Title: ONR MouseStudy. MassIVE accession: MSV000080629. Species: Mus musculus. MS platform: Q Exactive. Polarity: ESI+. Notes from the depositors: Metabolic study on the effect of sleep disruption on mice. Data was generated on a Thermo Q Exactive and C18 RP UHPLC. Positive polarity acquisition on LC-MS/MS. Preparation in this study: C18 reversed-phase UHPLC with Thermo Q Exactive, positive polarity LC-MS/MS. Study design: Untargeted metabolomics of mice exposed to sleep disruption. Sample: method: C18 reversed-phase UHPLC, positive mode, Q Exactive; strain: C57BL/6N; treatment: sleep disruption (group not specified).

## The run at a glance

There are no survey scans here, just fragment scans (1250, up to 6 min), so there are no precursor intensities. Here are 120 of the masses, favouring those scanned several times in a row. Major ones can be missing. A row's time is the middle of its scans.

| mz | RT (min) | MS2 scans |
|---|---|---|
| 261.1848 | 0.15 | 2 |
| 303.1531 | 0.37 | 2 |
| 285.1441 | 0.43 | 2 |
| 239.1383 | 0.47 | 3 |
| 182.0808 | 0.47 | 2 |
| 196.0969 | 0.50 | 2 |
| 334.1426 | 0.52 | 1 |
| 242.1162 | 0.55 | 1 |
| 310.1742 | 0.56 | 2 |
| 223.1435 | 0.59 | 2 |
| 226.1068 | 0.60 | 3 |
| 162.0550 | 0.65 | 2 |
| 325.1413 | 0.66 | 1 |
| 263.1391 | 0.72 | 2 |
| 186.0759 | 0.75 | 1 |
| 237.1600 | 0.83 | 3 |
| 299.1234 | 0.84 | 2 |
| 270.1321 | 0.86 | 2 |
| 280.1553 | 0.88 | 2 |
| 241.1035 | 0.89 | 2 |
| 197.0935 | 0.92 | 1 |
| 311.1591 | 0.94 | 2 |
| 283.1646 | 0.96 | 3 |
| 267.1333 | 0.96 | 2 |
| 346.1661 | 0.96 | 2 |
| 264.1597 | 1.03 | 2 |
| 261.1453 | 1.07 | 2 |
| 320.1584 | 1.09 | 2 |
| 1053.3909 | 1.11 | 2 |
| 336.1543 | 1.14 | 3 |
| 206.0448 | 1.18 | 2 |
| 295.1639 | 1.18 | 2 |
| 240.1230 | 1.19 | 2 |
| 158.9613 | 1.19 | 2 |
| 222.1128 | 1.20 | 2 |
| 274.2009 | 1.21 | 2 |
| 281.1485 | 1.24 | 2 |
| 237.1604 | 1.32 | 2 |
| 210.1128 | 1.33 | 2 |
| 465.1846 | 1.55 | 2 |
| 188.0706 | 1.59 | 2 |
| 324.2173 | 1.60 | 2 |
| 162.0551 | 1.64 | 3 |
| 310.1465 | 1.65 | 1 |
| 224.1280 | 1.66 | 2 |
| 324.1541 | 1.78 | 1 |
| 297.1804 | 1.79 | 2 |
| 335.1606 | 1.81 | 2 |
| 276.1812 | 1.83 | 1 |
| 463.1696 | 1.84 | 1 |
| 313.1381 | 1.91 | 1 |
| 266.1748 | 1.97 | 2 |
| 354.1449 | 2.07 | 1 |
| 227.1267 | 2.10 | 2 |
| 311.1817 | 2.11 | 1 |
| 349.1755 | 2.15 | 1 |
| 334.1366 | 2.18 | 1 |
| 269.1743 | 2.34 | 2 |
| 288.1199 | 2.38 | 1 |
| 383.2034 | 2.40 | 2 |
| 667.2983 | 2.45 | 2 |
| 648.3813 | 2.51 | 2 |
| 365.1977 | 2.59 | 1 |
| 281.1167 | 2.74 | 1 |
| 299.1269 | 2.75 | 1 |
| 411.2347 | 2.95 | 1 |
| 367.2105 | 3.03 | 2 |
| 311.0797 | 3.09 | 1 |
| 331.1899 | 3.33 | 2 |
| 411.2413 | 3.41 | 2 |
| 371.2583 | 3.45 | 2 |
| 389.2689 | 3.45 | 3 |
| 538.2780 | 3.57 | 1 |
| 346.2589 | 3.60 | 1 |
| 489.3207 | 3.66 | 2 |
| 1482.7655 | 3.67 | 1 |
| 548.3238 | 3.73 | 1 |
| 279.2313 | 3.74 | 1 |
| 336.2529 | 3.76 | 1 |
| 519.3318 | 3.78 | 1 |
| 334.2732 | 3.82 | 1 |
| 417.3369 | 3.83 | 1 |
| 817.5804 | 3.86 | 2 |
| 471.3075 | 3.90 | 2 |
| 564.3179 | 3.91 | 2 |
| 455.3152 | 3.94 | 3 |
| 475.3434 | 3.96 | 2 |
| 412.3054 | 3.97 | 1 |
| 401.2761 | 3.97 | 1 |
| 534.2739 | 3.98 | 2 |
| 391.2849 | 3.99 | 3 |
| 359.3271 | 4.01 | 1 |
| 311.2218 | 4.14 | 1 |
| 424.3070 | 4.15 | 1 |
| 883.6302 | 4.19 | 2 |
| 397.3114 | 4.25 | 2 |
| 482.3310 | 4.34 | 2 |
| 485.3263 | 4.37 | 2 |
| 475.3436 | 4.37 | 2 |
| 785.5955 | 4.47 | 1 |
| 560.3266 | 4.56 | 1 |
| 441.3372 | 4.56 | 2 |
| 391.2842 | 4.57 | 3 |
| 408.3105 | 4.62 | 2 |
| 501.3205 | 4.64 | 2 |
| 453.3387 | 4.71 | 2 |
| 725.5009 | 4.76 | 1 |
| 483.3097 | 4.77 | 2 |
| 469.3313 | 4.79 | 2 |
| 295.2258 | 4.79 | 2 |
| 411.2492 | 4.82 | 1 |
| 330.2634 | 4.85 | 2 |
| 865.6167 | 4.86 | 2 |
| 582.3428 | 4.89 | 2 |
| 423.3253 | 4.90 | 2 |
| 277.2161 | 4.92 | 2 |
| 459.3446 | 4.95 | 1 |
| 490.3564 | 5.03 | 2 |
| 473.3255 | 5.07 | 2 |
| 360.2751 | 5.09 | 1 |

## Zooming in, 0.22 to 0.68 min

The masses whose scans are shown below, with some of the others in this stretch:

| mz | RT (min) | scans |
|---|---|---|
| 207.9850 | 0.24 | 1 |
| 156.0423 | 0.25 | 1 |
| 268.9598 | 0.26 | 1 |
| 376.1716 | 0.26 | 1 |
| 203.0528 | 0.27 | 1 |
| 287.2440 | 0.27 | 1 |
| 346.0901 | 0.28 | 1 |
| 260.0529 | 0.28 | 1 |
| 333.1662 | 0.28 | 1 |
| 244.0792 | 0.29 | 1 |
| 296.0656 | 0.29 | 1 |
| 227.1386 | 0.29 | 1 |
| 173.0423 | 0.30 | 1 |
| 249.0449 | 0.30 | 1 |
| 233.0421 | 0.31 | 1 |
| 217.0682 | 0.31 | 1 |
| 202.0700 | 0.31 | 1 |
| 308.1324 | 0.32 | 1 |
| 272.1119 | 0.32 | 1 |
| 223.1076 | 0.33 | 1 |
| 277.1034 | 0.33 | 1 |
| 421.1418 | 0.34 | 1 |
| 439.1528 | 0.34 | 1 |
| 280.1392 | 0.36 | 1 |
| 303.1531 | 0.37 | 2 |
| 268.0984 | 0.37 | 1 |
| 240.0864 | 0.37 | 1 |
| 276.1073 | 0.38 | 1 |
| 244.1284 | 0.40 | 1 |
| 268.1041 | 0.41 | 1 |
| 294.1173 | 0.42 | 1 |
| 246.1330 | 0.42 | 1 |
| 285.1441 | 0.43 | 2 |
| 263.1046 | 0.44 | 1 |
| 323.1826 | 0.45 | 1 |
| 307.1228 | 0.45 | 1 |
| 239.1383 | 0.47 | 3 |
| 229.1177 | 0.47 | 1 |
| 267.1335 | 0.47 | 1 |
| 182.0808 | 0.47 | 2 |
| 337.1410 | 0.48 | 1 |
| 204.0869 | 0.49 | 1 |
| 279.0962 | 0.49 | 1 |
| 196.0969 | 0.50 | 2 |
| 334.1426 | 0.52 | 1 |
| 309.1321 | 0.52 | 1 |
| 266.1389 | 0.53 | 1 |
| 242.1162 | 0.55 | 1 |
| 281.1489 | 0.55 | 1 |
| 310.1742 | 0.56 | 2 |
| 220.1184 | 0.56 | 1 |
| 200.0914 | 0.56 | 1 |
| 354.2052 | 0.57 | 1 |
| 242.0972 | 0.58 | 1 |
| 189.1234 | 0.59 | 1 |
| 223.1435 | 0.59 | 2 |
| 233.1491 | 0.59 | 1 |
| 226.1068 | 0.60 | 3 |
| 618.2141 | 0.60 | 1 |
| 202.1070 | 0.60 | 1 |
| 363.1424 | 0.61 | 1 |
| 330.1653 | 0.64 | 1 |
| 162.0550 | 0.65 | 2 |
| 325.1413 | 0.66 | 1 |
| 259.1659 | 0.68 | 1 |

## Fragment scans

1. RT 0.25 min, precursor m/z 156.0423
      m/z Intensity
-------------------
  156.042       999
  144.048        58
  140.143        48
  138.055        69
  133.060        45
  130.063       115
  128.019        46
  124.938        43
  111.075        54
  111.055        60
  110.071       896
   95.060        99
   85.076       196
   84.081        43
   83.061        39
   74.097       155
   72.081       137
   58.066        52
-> Ion formula probably C3H11NO4P+. The call may need more than this one scan. Much of the strong signal is not assigned to this ion.

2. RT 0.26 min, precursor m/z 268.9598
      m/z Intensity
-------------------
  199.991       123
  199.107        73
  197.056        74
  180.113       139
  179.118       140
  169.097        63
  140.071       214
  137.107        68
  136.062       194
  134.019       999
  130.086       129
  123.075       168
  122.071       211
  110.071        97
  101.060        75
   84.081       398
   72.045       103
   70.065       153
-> Formula: undetermined. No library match.

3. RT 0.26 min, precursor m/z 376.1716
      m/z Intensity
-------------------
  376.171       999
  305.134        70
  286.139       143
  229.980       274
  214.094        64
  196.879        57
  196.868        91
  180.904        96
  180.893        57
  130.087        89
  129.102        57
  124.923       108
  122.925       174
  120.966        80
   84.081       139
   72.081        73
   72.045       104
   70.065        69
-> Likely formula C15H22N2O8 ([M+NH4]+, ion C15H26N3O8+). This scan alone may not settle the call.
Fragment ions:
- m/z 376.171 C15H26N3O8+ (precursor)
- m/z 305.134 C12H21N2O7+
- m/z 286.139 C12H20N3O5+
- m/z 214.094 C9H14N2O4+•
- m/z 130.087 C6H12NO2+
- m/z 129.102 C6H13N2O+
- m/z 84.081 C5H10N+
- m/z 72.081 C4H10N+
- m/z 72.045 C3H6NO+
- m/z 70.065 C4H8N+

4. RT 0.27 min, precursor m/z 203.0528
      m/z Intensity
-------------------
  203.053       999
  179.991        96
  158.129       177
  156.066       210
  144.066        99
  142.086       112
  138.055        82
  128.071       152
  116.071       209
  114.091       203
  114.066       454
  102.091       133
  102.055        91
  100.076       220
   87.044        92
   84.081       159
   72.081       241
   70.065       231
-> By mass alone: 87.044 C4H7O2+. Formula: undetermined. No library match.

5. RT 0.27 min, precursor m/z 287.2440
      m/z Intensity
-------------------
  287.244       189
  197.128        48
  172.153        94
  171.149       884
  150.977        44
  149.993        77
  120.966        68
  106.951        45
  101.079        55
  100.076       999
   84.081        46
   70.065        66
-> [M+H]+ of C14H30N4O2, probably N1,N12-Diacetylspermine, CC(=O)NCCCNCCCCNCCCNC(C)=O. Class: Carboximidic acids and derivatives.
Chance of each structure for C14H30N4O2 [M+H]+:
- 72% N1,N12-Diacetylspermine, CC(=O)NCCCNCCCCNCCCNC(C)=O
- 28% not listed
Fragment ions:
- m/z 287.244 C14H31N4O2+ (precursor)
- m/z 171.149 C9H19N2O+
- m/z 100.076 C5H10NO+
- m/z 84.081 C5H10N+
- m/z 70.065 C4H8N+

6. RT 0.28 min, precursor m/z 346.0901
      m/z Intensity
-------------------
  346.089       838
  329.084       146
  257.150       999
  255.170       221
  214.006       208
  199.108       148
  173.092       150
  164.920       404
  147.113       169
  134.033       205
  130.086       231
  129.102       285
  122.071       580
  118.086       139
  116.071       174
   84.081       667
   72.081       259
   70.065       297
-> By mass alone: 173.092 C7H13N2O3+, 147.113 C6H15N2O2+, 118.086 C5H12NO2+, 116.071 C5H10NO2+, 84.081 C5H10N+, 72.081 C4H10N+, 70.065 C4H8N+. Commonly read as 84.081 (lysine or pipecolate immonium), 70.065 (proline immonium), though other structures fit. Formula: undetermined. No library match.

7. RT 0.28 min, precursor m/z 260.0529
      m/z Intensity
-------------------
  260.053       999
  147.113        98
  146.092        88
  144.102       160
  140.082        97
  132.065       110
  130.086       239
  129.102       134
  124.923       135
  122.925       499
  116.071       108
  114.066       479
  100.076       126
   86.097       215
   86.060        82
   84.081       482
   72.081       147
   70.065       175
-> By mass alone: 132.065 C5H10NO3+, 116.071 C5H10NO2+, 86.060 C4H8NO+, 72.081 C4H10N+, 70.065 C4H8N+. Commonly read as 70.065 (proline immonium), though other structures fit. Formula: undetermined. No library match.

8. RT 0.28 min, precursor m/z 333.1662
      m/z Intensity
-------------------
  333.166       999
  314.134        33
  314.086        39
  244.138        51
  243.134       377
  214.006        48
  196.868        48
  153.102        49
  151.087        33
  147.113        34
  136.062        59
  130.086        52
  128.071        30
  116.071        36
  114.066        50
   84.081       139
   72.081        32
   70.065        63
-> Losses from the precursor: C6H12O6 to 153.102, C8H13NO5 to 130.086. By mass alone: 147.113 C6H15N2O2+, 116.071 C5H10NO2+, 84.081 C5H10N+, 72.081 C4H10N+, 70.065 C4H8N+. Commonly read as 84.081 (lysine or pipecolate immonium), 70.065 (proline immonium), though other structures fit. Candidate ion formulas, none certain: C14H25N2O7+ 0.42; C15H21N6O3+ 0.12. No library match.

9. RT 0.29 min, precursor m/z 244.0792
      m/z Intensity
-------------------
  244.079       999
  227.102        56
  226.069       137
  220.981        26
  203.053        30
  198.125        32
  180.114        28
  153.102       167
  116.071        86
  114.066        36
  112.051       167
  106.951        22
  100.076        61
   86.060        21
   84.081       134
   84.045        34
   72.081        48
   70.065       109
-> Likely formula C8H15NO6 ([M+Na]+, ion C8H15NNaO6+). Class: Organooxygen compounds.
Chance of each structure for C8H15NO6 [M+Na]+:
- 46% N-acetylglucosamine, CC(=O)NC1C(O)OC(CO)C(O)C1O
- 7% N-Acetyl-D-Mannosamine, CC(=O)NC(C=O)C(O)C(O)C(O)CO
- 7% CN(C=O)C1C(O)OC(CO)C(O)C1O
- 40% not listed
Fragment ions:
- m/z 244.079 C8H15NNaO6+ (precursor)
- m/z 226.069 C8H13NNaO5+
- m/z 203.053 C6H12NaO6+
- m/z 116.071 C5H10NO2+
- m/z 100.076 C5H10NO+
- m/z 86.060 C4H8NO+
- m/z 84.081 C5H10N+
- m/z 84.045 C4H6NO+
- m/z 72.081 C4H10N+
- m/z 70.065 C4H8N+

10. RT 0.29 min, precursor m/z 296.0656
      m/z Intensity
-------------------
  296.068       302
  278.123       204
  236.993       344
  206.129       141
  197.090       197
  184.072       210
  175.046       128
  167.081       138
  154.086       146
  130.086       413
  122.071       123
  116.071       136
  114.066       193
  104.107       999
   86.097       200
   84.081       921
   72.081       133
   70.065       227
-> Tentatively Glycero-3-phosphocholine, C[N+](C)(C)CCOP(=O)([O-])OCC(O)CO (C8H20NO6P, [M+K]+). This scan alone may not settle the call.
Chance of each structure for C8H20NO6P [M+K]+:
- 54% Glycero-3-phosphocholine, C[N+](C)(C)CCOP(=O)([O-])OCC(O)CO
- 46% not listed
Fragment ions:
- m/z 296.068 C8H20KNO6P+ (precursor)
- m/z 236.993 C5H11KO6P+
- m/z 154.086 C8H12NO2+
- m/z 130.086 C6H12NO2+
- m/z 116.071 C5H10NO2+
- m/z 104.107 C5H14NO+
- m/z 86.097 C5H12N+
- m/z 84.081 C5H10N+
- m/z 72.081 C4H10N+
- m/z 70.065 C4H8N+

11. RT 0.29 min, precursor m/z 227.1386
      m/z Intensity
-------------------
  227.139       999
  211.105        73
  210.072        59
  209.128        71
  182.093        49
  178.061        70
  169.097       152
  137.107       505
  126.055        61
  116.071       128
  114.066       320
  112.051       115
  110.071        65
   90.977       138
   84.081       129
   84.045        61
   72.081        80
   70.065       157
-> Likely formula C11H18N2O3 ([M+H]+, ion C11H19N2O3+). Class: Carboxylic acids and derivatives. This scan alone may not settle the call.
Fragment ions:
- m/z 227.139 C11H19N2O3+ (precursor)
- m/z 209.128 C11H17N2O2+
- m/z 169.097 C8H13N2O2+
- m/z 137.107 C8H13N2+
- m/z 126.055 C6H8NO2+
- m/z 116.071 C5H10NO2+
- m/z 84.081 C5H10N+
- m/z 84.045 C4H6NO+
- m/z 72.081 C4H10N+
- m/z 70.065 C4H8N+

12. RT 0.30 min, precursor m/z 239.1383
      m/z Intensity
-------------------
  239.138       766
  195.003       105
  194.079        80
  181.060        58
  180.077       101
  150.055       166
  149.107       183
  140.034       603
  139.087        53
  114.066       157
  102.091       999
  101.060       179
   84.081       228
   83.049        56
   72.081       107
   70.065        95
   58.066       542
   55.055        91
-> Ion formula probably C12H19N2O3+.
Fragment ions:
- m/z 239.138 C12H19N2O3+ (precursor)
- m/z 181.060 C8H9N2O3+
- m/z 180.077 C10H12O3+•
- m/z 150.055 C8H8NO2+
- m/z 149.107 C9H13N2+
- m/z 140.034 C6H6NO3+
- m/z 139.087 C7H11N2O+
- m/z 102.091 C5H12NO+
- m/z 101.060 C5H9O2+
- m/z 84.081 C5H10N+
- m/z 83.049 C5H7O+
- m/z 72.081 C4H10N+
- m/z 70.065 C4H8N+
- m/z 58.066 C3H8N+
- m/z 55.055 C4H7+

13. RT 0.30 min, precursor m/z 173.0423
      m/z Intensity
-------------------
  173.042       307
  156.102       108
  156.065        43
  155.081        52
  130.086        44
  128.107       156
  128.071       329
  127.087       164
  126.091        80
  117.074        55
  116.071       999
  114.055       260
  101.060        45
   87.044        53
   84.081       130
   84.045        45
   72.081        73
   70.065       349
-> By mass alone: 87.044 C4H7O2+. Formula: undetermined. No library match.

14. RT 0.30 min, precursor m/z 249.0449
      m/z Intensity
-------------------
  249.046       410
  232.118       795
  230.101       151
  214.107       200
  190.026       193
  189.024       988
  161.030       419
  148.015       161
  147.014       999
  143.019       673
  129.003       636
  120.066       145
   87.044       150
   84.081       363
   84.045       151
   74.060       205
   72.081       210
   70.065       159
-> Losses from the precursor: C2H4O2 to 189.024. Formula: undetermined. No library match.

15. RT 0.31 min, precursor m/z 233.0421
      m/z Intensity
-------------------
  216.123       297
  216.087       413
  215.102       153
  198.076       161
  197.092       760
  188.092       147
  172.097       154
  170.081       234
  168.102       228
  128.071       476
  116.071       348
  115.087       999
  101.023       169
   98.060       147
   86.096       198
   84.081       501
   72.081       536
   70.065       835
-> By mass alone: 116.071 C5H10NO2+, 101.023 C4H5O3+, 84.081 C5H10N+, 72.081 C4H10N+, 70.065 C4H8N+. Commonly read as 84.081 (lysine or pipecolate immonium), 70.065 (proline immonium), though other structures fit. Formula: undetermined. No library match.

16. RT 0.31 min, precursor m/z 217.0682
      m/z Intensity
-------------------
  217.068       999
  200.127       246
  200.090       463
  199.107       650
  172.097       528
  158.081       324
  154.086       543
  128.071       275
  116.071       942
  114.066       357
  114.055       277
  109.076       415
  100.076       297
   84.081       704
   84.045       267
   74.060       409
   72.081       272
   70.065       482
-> By mass alone: 114.055 C5H8NO2+, 109.076 C6H9N2+, 84.045 C4H6NO+, 74.060 C3H8NO+, 70.065 C4H8N+. Commonly read as 84.045 (glutamate or glutamine fragment), 70.065 (proline immonium), though other structures fit. Formula: undetermined. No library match.

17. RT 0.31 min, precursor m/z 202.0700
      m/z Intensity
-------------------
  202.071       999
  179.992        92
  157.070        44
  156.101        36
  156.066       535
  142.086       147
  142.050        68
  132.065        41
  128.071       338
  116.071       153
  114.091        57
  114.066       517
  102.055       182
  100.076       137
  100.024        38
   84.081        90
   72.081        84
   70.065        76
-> Likely formula C8H11NO5 ([M+H]+, ion C8H12NO5+).
Fragment ions:
- m/z 202.071 C8H12NO5+ (precursor)
- m/z 156.066 C7H10NO3+
- m/z 142.050 C6H8NO3+
- m/z 132.065 C5H10NO3+
- m/z 128.071 C6H10NO2+
- m/z 114.091 C6H12NO+
- m/z 102.055 C4H8NO2+
- m/z 100.076 C5H10NO+
- m/z 84.081 C5H10N+
- m/z 72.081 C4H10N+
- m/z 70.065 C4H8N+

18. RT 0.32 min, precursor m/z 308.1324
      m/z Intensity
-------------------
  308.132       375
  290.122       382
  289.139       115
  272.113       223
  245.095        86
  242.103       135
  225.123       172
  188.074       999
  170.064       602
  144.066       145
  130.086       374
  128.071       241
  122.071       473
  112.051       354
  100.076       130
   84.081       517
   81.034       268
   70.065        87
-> Losses from the precursor: H2O to 290.122, 2 H2O to 272.113, C6H12O6 to 128.071. By mass alone: 144.066 C6H10NO3+, 84.081 C5H10N+, 70.065 C4H8N+. Commonly read as 84.081 (lysine or pipecolate immonium), though other structures fit. Formula: undetermined. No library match.

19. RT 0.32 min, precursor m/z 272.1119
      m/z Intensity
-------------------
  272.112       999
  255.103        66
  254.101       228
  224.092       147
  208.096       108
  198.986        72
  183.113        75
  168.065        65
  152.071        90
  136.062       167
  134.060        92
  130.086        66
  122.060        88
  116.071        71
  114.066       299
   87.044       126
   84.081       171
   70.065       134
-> Ion formula probably C10H19NNaO6+. Another ion of the same compound would help confirm this.
Fragment ions:
- m/z 272.112 C10H19NNaO6+ (precursor)
- m/z 254.101 C10H17NNaO5+
- m/z 168.065 C8H10NO3+
- m/z 152.071 C8H10NO2+
- m/z 134.060 C8H8NO+
- m/z 130.086 C6H12NO2+
- m/z 122.060 C7H8NO+
- m/z 87.044 C4H7O2+
- m/z 84.081 C5H10N+
- m/z 70.065 C4H8N+

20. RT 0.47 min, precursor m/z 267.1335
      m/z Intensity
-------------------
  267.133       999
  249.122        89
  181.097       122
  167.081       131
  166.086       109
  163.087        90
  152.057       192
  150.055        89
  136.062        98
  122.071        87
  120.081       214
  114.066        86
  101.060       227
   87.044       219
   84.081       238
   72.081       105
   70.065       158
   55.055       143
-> Ion formula probably C13H19N2O4+. Another ion of the same compound would help confirm this.
Fragment ions:
- m/z 267.133 C13H19N2O4+ (precursor)
- m/z 249.122 C13H17N2O3+
- m/z 181.097 C9H13N2O2+
- m/z 167.081 C8H11N2O2+
- m/z 166.086 C9H12NO2+
- m/z 163.087 C9H11N2O+
- m/z 152.057 C7H8N2O2+•
- m/z 150.055 C8H8NO2+
- m/z 120.081 C8H10N+
- m/z 101.060 C5H9O2+
- m/z 87.044 C4H7O2+
- m/z 84.081 C5H10N+
- m/z 72.081 C4H10N+
- m/z 70.065 C4H8N+
- m/z 55.055 C4H7+

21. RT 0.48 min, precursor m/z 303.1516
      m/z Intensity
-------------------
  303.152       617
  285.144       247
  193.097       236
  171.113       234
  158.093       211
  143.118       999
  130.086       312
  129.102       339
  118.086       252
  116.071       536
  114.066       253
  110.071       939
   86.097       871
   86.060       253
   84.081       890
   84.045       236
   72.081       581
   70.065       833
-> By mass alone: 118.086 C5H12NO2+, 116.071 C5H10NO2+, 86.097 C5H12N+, 86.060 C4H8NO+, 84.081 C5H10N+, 84.045 C4H6NO+, 72.081 C4H10N+, 70.065 C4H8N+. Commonly read as 86.097 (leucine or isoleucine immonium), 84.081 (lysine or pipecolate immonium), 84.045 (glutamate or glutamine fragment), though other structures fit. Formula: undetermined. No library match.

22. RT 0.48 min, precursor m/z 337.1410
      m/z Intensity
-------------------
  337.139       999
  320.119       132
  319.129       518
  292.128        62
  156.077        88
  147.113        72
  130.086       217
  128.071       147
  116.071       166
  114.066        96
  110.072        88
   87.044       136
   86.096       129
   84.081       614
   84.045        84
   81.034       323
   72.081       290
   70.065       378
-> Ion formula probably C16H21N2O6+. This scan alone may not settle the call.
Fragment ions:
- m/z 337.139 C16H21N2O6+ (precursor)
- m/z 319.129 C16H19N2O5+
- m/z 147.113 C6H15N2O2+
- m/z 130.086 C6H12NO2+
- m/z 128.071 C6H10NO2+
- m/z 116.071 C5H10NO2+
- m/z 87.044 C4H7O2+
- m/z 86.096 C5H12N+
- m/z 84.081 C5H10N+
- m/z 84.045 C4H6NO+
- m/z 81.034 C5H5O+
- m/z 72.081 C4H10N+
- m/z 70.065 C4H8N+

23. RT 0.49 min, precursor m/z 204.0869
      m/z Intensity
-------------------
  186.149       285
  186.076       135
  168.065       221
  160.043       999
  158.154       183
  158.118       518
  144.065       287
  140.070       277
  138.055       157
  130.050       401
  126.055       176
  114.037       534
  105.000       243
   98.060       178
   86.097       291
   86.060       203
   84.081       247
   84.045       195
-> Likely formula C8H13NO5 ([M+H]+, ion C8H14NO5+). Class: Carboxylic acids and derivatives.
Fragment ions:
- m/z 186.076 C8H12NO4+
- m/z 168.065 C8H10NO3+
- m/z 144.065 C6H10NO3+
- m/z 140.070 C7H10NO2+
- m/z 138.055 C7H8NO2+
- m/z 130.050 C5H8NO3+
- m/z 126.055 C6H8NO2+
- m/z 98.060 C5H8NO+
- m/z 86.097 C5H12N+
- m/z 86.060 C4H8NO+
- m/z 84.081 C5H10N+
- m/z 84.045 C4H6NO+

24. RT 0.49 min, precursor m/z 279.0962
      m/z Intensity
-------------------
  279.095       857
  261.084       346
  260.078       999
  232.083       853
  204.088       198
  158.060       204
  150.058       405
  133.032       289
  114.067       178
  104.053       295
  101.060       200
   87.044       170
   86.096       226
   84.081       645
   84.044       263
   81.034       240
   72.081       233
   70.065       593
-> Candidate ion formulas, none certain: C13H15N2O5+ 0.72. If right, neutral C13H14N2O5, [M+H]+. Assuming C13H15N2O5+: fragment formulas: 158.060 C10H8NO+, 101.060 C5H9O2+, 87.044 C4H7O2+, 84.081 C5H10N+, 84.044 C4H6NO+, 81.034 C5H5O+, 72.081 C4H10N+, 70.065 C4H8N+. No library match.

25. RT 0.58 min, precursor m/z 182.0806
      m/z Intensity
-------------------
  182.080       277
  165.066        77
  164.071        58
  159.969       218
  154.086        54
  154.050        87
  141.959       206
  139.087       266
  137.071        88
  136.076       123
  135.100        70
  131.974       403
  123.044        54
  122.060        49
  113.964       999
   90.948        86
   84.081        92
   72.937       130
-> Likely formula C9H11NO3 ([M+H]+, ion C9H12NO3+). Much of the strong signal is not assigned to this ion.

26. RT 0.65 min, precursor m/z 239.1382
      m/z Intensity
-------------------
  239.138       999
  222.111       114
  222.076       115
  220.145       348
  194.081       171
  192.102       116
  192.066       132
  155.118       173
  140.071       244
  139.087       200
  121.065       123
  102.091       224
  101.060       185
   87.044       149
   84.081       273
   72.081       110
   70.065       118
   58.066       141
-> Likely formula C12H18N2O3 ([M+H]+, ion C12H19N2O3+).
Fragment ions:
- m/z 239.138 C12H19N2O3+ (precursor)
- m/z 194.081 C10H12NO3+
- m/z 192.102 C11H14NO2+
- m/z 155.118 C8H15N2O+
- m/z 140.071 C7H10NO2+
- m/z 139.087 C7H11N2O+
- m/z 121.065 C8H9O+
- m/z 102.091 C5H12NO+
- m/z 101.060 C5H9O2+
- m/z 87.044 C4H7O2+
- m/z 84.081 C5H10N+
- m/z 72.081 C4H10N+
- m/z 70.065 C4H8N+
- m/z 58.066 C3H8N+

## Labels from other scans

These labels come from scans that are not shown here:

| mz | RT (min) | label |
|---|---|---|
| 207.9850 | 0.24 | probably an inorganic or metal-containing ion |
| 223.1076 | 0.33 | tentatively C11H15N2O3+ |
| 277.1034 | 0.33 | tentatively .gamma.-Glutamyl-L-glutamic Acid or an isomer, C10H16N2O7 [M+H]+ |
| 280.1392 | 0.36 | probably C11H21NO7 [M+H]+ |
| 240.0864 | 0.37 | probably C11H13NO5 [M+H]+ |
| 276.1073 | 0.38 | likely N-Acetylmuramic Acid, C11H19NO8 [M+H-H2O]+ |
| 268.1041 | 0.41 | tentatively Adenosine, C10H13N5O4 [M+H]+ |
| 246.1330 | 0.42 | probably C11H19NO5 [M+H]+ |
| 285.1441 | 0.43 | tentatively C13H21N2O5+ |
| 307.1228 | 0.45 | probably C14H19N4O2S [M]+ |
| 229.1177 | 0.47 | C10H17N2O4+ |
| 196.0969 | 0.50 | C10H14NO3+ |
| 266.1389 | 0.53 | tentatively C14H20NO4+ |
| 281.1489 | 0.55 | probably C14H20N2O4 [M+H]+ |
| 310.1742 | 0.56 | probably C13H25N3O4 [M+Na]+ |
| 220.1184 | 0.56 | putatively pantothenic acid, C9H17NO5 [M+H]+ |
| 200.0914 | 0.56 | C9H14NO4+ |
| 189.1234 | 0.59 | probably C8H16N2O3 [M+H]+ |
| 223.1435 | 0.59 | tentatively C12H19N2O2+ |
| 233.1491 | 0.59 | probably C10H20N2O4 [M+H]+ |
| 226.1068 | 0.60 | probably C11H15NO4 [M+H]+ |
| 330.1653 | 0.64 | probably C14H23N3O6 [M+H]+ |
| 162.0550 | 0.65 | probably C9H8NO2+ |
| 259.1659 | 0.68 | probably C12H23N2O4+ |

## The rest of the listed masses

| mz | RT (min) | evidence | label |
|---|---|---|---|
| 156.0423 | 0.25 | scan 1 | tentatively C3H11NO4P+ (the spectrum may be mixed) |
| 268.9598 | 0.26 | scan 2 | unknown |
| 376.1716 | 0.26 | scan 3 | probably C15H22N2O8 [M+NH4]+ |
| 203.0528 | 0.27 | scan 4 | unknown |
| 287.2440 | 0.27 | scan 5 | likely N1,N12-Diacetylspermine, C14H30N4O2 [M+H]+ |
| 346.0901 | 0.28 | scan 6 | unknown |
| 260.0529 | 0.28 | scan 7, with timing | probably [M+K]+ of the molecule that gives 244.0792 (C8H15NO6) |
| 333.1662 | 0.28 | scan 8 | unknown |
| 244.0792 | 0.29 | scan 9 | probably C8H15NO6 [M+Na]+ |
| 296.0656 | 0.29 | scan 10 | tentatively Glycero-3-phosphocholine, C8H20NO6P [M+K]+ |
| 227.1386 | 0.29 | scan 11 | probably C11H18N2O3 [M+H]+ |
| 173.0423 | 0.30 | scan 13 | unknown |
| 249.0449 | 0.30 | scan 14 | unknown |
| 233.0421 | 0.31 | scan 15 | unknown |
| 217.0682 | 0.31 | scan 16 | unknown |
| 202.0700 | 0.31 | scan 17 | probably C8H11NO5 [M+H]+ |
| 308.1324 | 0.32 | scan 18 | unknown |
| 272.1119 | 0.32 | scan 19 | tentatively C10H19NNaO6+ |
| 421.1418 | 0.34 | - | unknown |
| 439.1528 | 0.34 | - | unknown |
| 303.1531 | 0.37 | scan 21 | unknown |
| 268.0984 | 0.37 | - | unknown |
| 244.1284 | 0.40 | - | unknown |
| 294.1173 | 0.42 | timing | probably [M+H]+ of the molecule that gives 276.1073 (likely N-Acetylmuramic Acid) |
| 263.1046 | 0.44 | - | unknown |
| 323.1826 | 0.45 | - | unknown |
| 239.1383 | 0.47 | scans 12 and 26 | probably C12H18N2O3 [M+H]+ |
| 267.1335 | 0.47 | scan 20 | tentatively C13H19N2O4+ |
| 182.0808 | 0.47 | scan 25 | probably C9H11NO3 [M+H]+ (the spectrum may be mixed) |
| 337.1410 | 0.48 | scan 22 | tentatively C16H21N2O6+ |
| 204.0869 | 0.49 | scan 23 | probably C8H13NO5 [M+H]+ |
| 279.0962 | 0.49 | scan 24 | unknown |
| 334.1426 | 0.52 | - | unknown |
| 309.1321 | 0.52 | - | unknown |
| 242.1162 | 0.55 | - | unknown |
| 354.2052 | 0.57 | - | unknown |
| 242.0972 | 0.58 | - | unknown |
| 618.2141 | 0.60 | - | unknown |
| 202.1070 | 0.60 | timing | probably [M+H-H2O]+ of the molecule that gives 220.1184 (putatively pantothenic acid) |
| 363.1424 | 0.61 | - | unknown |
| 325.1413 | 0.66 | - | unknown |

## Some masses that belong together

- At 0.29 min, 2 masses probably come from one molecule, C8H15NO6: 244.0792 [M+Na]+ and 260.0529 [M+K]+.
- At 0.38 min, 2 masses probably come from one molecule, likely N-Acetylmuramic Acid (C11H19NO8): 276.1073 [M+H-H2O]+ and 294.1173 [M+H]+.
- At 0.56 min, 2 masses probably come from one molecule, putatively pantothenic acid (C9H17NO5): 220.1184 [M+H]+ and 202.1070 [M+H-H2O]+.